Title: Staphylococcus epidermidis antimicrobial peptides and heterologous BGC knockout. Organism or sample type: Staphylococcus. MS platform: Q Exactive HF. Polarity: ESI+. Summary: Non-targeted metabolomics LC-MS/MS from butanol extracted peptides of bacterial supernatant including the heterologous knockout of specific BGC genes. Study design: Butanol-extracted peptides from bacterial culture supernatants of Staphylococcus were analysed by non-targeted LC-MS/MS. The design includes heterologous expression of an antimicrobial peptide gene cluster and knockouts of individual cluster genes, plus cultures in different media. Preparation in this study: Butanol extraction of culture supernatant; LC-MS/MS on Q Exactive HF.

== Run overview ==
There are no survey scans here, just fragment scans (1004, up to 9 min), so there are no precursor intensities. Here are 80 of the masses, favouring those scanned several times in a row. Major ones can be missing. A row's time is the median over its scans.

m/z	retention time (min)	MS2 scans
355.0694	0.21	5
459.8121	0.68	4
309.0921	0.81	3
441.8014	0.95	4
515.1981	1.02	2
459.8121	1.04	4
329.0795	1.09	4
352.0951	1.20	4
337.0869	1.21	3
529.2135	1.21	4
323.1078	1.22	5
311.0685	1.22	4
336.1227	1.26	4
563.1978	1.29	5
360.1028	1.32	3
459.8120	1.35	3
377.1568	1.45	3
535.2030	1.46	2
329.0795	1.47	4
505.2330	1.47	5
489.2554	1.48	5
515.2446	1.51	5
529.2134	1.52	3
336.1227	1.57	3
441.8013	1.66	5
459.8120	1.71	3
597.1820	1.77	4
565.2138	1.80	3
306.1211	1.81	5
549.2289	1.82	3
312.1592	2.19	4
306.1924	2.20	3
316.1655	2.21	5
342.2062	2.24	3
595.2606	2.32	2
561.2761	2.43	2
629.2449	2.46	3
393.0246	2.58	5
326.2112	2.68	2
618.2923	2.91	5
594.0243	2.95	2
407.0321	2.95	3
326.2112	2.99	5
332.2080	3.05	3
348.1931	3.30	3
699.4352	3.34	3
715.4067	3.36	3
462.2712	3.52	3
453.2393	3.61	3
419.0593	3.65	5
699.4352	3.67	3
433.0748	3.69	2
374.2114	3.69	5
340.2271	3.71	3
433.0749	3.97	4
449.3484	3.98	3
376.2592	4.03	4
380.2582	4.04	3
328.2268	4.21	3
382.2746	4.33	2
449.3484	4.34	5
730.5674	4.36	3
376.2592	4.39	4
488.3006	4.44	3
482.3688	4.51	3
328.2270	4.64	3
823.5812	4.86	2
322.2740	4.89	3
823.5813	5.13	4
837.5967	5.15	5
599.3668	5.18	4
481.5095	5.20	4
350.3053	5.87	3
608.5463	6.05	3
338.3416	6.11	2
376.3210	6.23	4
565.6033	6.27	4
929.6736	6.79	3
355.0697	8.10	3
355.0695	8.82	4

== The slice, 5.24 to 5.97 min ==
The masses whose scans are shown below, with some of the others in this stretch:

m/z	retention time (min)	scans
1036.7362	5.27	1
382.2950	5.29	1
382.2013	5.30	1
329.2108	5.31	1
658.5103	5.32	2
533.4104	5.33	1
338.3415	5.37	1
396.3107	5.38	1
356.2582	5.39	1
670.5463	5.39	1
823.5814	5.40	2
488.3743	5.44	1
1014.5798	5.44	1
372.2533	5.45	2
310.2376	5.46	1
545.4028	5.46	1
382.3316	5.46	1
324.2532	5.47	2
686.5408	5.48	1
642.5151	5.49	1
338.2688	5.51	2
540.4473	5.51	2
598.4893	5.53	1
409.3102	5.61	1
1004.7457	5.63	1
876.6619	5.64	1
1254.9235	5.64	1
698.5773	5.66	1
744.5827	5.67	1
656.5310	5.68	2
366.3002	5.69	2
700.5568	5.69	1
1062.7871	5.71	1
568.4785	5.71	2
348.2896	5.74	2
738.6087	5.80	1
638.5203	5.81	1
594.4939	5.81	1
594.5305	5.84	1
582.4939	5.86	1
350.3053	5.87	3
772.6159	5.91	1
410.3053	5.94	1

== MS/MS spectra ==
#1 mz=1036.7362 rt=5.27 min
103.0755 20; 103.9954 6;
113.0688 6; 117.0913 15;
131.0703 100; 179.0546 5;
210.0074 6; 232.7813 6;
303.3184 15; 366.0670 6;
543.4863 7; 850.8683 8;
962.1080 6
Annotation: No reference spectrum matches. Formula: undetermined. Fragments with one fitting formula: 131.0703 C6H11O3+, 117.0913 C6H13O2+, 103.0755 C5H11O2+.

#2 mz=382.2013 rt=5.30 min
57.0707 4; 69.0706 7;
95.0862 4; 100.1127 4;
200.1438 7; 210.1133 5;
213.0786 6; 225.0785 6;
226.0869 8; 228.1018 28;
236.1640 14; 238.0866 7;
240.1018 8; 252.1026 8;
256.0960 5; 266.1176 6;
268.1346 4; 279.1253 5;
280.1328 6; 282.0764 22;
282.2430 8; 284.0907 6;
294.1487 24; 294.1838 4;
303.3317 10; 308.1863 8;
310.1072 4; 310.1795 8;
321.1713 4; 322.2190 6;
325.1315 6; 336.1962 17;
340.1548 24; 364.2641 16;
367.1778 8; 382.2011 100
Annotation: Composition C23H28NO4+; not identified further.
Peak formulas, by exact mass:
- m/z 382.2011 C23H28NO4+ precursor
- m/z 367.1778 C22H25NO4+•
- m/z 340.1548 C20H22NO4+
- m/z 336.1962 C22H26NO2+
- m/z 325.1315 C19H19NO4+•
- m/z 294.1487 C19H20NO2+
- m/z 282.0764 C16H12NO4+
- m/z 279.1253 C18H17NO2+•
- m/z 268.1346 C17H18NO2+
- m/z 266.1176 C17H16NO2+
- m/z 252.1026 C16H14NO2+
- m/z 240.1018 C15H14NO2+
- m/z 238.0866 C15H12NO2+
- m/z 228.1018 C14H14NO2+
- m/z 226.0869 C14H12NO2+
- m/z 225.0785 C14H11NO2+•
- m/z 213.0786 C13H11NO2+•
- m/z 210.1133 C11H16NO3+
- m/z 200.1438 C14H18N+
- m/z 100.1127 C6H14N+
- m/z 95.0862 C7H11+
- m/z 69.0706 C5H9+
- m/z 57.0707 C4H9+

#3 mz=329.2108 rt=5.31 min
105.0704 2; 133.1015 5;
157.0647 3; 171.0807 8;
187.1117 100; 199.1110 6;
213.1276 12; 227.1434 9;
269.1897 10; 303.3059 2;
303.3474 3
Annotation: Ion C21H29O3+, likely [M+H]+ of C21H28O3; structure open. Likely class: Prenol lipids.
Ranked candidates for C21H28O3 [M+H]+:
- methyl 7-oxodehydroabietate, COC(=O)C1(C)CCCC2(C)c3ccc(C(C)C)cc3C(=O)CC12: 49%
- COC(=O)C1(C)CCCC2(C)c3cc(O)c(C(C)C)cc3C=CC12: 14%
- C=C(C)c1cc(O)cc2c1CCC1C(C)(C(=O)OC)CCCC21C: 6%
- something else: 31%
Peak formulas, by exact mass:
- m/z 227.1434 C16H19O+
- m/z 213.1276 C15H17O+
- m/z 187.1117 C13H15O+
- m/z 171.0807 C12H11O+
- m/z 133.1015 C10H13+

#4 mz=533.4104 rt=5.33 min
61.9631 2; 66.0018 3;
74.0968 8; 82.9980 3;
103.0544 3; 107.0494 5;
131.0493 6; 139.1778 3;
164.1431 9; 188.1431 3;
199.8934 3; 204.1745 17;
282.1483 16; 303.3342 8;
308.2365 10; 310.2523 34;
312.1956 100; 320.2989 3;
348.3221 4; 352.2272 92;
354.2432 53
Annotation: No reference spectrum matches. Formula: undetermined. Fragments with one fitting formula: 107.0494 C7H7O+, 74.0968 C4H12N+.

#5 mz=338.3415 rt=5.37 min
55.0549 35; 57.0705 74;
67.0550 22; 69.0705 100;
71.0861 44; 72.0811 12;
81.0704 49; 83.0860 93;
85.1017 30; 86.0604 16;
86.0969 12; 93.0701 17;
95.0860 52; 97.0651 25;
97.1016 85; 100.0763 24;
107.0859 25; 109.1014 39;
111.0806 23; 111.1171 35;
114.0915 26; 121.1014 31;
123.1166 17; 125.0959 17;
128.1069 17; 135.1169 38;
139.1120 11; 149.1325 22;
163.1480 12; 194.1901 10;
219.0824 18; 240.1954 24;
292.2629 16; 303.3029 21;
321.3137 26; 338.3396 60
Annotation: [M+H]+ of FA 22:1 amide, C22H43NO; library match, given at the level the spectrum supports. The chain is known only by its carbons and double bonds. (fatty acid amide).
Peak formulas, by exact mass:
- m/z 338.3396 C22H44NO+ precursor
- m/z 163.1480 C12H19+
- m/z 149.1325 C11H17+
- m/z 139.1120 C9H15O+
- m/z 135.1169 C10H15+
- m/z 128.1069 C7H14NO+
- m/z 125.0959 C8H13O+
- m/z 123.1166 C9H15+
- m/z 121.1014 C9H13+
- m/z 114.0915 C6H12NO+
- m/z 111.1171 C8H15+
- m/z 111.0806 C7H11O+
- m/z 109.1014 C8H13+
- m/z 107.0859 C8H11+
- m/z 100.0763 C5H10NO+
- m/z 97.1016 C7H13+
- m/z 97.0651 C6H9O+
- m/z 95.0860 C7H11+
- m/z 93.0701 C7H9+
- m/z 86.0604 C4H8NO+
- m/z 85.1017 C6H13+
- m/z 83.0860 C6H11+
- m/z 81.0704 C6H9+
- m/z 71.0861 C5H11+
- m/z 69.0705 C5H9+
- m/z 67.0550 C5H7+
- m/z 57.0705 C4H9+
- m/z 55.0549 C4H7+

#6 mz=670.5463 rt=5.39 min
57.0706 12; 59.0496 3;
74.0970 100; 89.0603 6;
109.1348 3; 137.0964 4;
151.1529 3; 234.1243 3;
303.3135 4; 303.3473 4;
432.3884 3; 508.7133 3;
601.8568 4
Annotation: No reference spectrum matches. Formula: undetermined. Fragments with one fitting formula: 89.0603 C4H9O2+, 74.0970 C4H12N+.

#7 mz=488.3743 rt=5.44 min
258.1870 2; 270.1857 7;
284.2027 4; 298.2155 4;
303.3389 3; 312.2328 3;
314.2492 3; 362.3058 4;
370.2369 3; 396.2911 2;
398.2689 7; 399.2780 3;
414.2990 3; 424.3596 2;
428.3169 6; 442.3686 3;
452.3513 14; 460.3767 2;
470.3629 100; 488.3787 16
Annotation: Ion C30H50NO4+, likely [M+H]+ of C30H49NO4; structure open.
Peak formulas, by exact mass:
- m/z 488.3787 C30H50NO4+ precursor
- m/z 470.3629 C30H48NO3+
- m/z 428.3169 C27H42NO3+
- m/z 362.3058 C23H40NO2+
- m/z 270.1857 C18H24NO+

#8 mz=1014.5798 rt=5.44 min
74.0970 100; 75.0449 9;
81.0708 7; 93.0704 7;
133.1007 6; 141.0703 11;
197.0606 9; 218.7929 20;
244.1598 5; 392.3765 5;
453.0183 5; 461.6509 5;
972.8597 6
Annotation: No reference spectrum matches. Formula: undetermined. Fragments with one fitting formula: 141.0703 C11H9+, 93.0704 C7H9+, 74.0970 C4H12N+.

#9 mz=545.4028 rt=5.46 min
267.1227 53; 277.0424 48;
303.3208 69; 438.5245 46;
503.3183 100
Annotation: Ion formula probably C28H58NaO8+. This ion alone may not settle the call.

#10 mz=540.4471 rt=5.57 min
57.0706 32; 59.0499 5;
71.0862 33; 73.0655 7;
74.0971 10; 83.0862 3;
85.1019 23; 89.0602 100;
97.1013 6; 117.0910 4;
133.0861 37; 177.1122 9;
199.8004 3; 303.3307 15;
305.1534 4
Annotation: Tentatively CCCCCCCCCCCCCCOCCOCCOCCOCCOCCOCCOCCO or a related isomer (C28H58O8, [M+NH4]+).
Peak formulas, by exact mass:
- m/z 97.1013 C7H13+
- m/z 85.1019 C6H13+
- m/z 73.0655 C4H9O+
- m/z 71.0862 C5H11+
- m/z 59.0499 C3H7O+
- m/z 57.0706 C4H9+

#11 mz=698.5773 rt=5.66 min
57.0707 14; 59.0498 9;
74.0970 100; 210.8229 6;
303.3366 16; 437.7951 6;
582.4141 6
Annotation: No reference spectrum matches. Formula: undetermined. Fragments with one fitting formula: 74.0970 C4H12N+, 59.0498 C3H7O+.

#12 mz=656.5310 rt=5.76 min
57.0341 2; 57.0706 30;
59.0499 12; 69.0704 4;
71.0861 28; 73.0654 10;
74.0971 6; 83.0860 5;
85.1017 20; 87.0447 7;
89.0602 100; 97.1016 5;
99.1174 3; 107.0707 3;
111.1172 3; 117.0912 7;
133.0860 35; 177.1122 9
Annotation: Likely CCCCCCCCCCCCCCCCOCCOCCOCCOCCOCCOCCOCCOCCOCCO or a close isomer (C34H70O10, [M+NH4]+). Likely class: Organooxygen compounds.
Peak formulas, by exact mass:
- m/z 117.0912 C6H13O2+
- m/z 97.1016 C7H13+
- m/z 87.0447 C4H7O2+
- m/z 85.1017 C6H13+
- m/z 83.0860 C6H11+
- m/z 73.0654 C4H9O+
- m/z 71.0861 C5H11+
- m/z 69.0704 C5H9+
- m/z 59.0499 C3H7O+
- m/z 57.0706 C4H9+

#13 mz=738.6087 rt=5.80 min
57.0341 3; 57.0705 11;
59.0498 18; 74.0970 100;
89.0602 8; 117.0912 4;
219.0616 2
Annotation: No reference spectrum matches. Tentative formulas, best first: C40H84NO10+, score 0.58. Assuming C40H84NO10+: fragments: 74.0970 C4H12N+, 59.0498 C3H7O+, 57.0705 C4H9+.

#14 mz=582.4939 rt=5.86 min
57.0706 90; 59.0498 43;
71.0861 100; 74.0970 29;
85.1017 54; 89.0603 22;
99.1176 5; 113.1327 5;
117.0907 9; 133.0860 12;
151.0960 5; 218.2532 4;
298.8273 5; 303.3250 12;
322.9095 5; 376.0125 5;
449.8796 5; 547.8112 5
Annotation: Composition C31H68NO8+; not identified further.
Peak formulas, by exact mass:
- m/z 151.0960 C6H15O4+
- m/z 117.0907 C6H13O2+
- m/z 113.1327 C8H17+
- m/z 99.1176 C7H15+
- m/z 85.1017 C6H13+
- m/z 71.0861 C5H11+
- m/z 59.0498 C3H7O+
- m/z 57.0706 C4H9+

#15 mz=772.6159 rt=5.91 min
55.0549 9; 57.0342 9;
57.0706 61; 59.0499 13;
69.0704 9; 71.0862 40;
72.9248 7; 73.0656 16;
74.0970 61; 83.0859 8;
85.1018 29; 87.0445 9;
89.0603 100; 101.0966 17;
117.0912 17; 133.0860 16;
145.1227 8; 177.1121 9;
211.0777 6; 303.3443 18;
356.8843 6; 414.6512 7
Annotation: Composition C40H86NO12+; not identified further.
Peak formulas, by exact mass:
- m/z 177.1121 C8H17O4+
- m/z 145.1227 C8H17O2+
- m/z 133.0860 C6H13O3+
- m/z 117.0912 C6H13O2+
- m/z 101.0966 C6H13O+
- m/z 89.0603 C4H9O2+
- m/z 87.0445 C4H7O2+
- m/z 85.1018 C6H13+
- m/z 83.0859 C6H11+
- m/z 73.0656 C4H9O+
- m/z 71.0862 C5H11+
- m/z 69.0704 C5H9+
- m/z 59.0499 C3H7O+
- m/z 57.0706 C4H9+
- m/z 57.0342 C3H5O+
- m/z 55.0549 C4H7+

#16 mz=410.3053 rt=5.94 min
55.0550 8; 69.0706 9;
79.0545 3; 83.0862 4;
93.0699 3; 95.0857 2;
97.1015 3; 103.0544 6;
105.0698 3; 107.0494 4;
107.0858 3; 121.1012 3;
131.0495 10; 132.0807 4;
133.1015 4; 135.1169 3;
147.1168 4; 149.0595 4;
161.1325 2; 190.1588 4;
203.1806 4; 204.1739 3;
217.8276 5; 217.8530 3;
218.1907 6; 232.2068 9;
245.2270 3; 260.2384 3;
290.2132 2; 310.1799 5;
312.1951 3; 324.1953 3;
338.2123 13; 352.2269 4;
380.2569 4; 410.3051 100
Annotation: Composition C27H40NO2+; not identified further.
Peak formulas, by exact mass:
- m/z 410.3051 C27H40NO2+ precursor
- m/z 338.2123 C22H28NO2+
- m/z 290.2132 C18H28NO2+
- m/z 260.2384 C18H30N+
- m/z 245.2270 C18H29+
- m/z 232.2068 C16H26N+
- m/z 218.1907 C15H24N+
- m/z 203.1806 C15H23+
- m/z 190.1588 C13H20N+
- m/z 161.1325 C12H17+
- m/z 149.0595 C9H9O2+
- m/z 147.1168 C11H15+
- m/z 135.1169 C10H15+
- m/z 133.1015 C10H13+
- m/z 132.0807 C9H10N+
- m/z 131.0495 C9H7O+
- m/z 121.1012 C9H13+
- m/z 107.0858 C8H11+
- m/z 107.0494 C7H7O+
- m/z 105.0698 C8H9+
- m/z 103.0544 C8H7+
- m/z 97.1015 C7H13+
- m/z 95.0857 C7H11+
- m/z 93.0699 C7H9+
- m/z 83.0862 C6H11+
- m/z 79.0545 C6H7+
- m/z 69.0706 C5H9+
- m/z 55.0550 C4H7+

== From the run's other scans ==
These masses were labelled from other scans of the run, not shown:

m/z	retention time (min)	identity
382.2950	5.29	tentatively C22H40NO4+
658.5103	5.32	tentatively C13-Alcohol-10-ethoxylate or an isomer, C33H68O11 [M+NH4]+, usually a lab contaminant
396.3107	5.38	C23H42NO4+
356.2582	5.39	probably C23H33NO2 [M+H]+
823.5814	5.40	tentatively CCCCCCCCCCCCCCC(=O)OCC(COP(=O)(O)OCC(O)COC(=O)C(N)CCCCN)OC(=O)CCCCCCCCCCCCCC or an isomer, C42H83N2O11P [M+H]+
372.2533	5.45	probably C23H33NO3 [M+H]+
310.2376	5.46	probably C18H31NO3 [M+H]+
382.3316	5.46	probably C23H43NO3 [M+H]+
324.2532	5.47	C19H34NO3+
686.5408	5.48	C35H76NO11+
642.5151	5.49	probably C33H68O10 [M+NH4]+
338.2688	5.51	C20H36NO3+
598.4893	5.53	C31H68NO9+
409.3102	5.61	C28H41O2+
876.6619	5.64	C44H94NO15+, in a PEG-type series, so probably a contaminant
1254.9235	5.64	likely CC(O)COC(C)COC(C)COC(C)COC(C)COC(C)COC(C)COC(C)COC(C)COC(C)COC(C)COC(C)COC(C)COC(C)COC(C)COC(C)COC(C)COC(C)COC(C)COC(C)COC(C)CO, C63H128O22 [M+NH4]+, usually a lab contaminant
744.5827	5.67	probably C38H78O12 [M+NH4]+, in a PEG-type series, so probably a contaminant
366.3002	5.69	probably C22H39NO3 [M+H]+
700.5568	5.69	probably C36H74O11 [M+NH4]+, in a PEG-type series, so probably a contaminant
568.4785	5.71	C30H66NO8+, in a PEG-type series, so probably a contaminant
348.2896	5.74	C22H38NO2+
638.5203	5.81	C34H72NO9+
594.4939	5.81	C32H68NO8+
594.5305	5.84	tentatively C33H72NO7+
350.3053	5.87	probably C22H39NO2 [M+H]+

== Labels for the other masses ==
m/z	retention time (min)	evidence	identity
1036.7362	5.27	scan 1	not assigned
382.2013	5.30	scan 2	C23H28NO4+
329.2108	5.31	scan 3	probably C21H28O3 [M+H]+
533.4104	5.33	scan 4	not assigned
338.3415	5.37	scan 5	putatively FA 22:1 amide, C22H43NO [M+H]+, usually a lab contaminant
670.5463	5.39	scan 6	not assigned
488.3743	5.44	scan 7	probably C30H49NO4 [M+H]+
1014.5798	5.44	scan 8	not assigned
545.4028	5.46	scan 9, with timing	probably [M+Na]+ of the molecule that gives 540.4473 (tentatively CCCCCCCCCCCCCCOCCOCCOCCOCCOCCOCCOCCO or an isomer), usually a lab contaminant
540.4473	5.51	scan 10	tentatively CCCCCCCCCCCCCCOCCOCCOCCOCCOCCOCCOCCO or an isomer, C28H58O8 [M+NH4]+, usually a lab contaminant
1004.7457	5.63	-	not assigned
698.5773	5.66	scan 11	not assigned
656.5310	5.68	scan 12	likely CCCCCCCCCCCCCCCCOCCOCCOCCOCCOCCOCCOCCOCCOCCO or an isomer, C34H70O10 [M+NH4]+, usually a lab contaminant
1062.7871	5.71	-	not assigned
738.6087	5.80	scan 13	not assigned
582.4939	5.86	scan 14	C31H68NO8+
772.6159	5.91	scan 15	C40H86NO12+
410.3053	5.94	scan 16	C27H40NO2+

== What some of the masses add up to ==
- At 5.51 min, 2 masses probably come from one molecule, tentatively CCCCCCCCCCCCCCOCCOCCOCCOCCOCCOCCOCCO or an isomer (C28H58O8), usually a lab contaminant: 540.4473 [M+NH4]+ and 545.4028 [M+Na]+.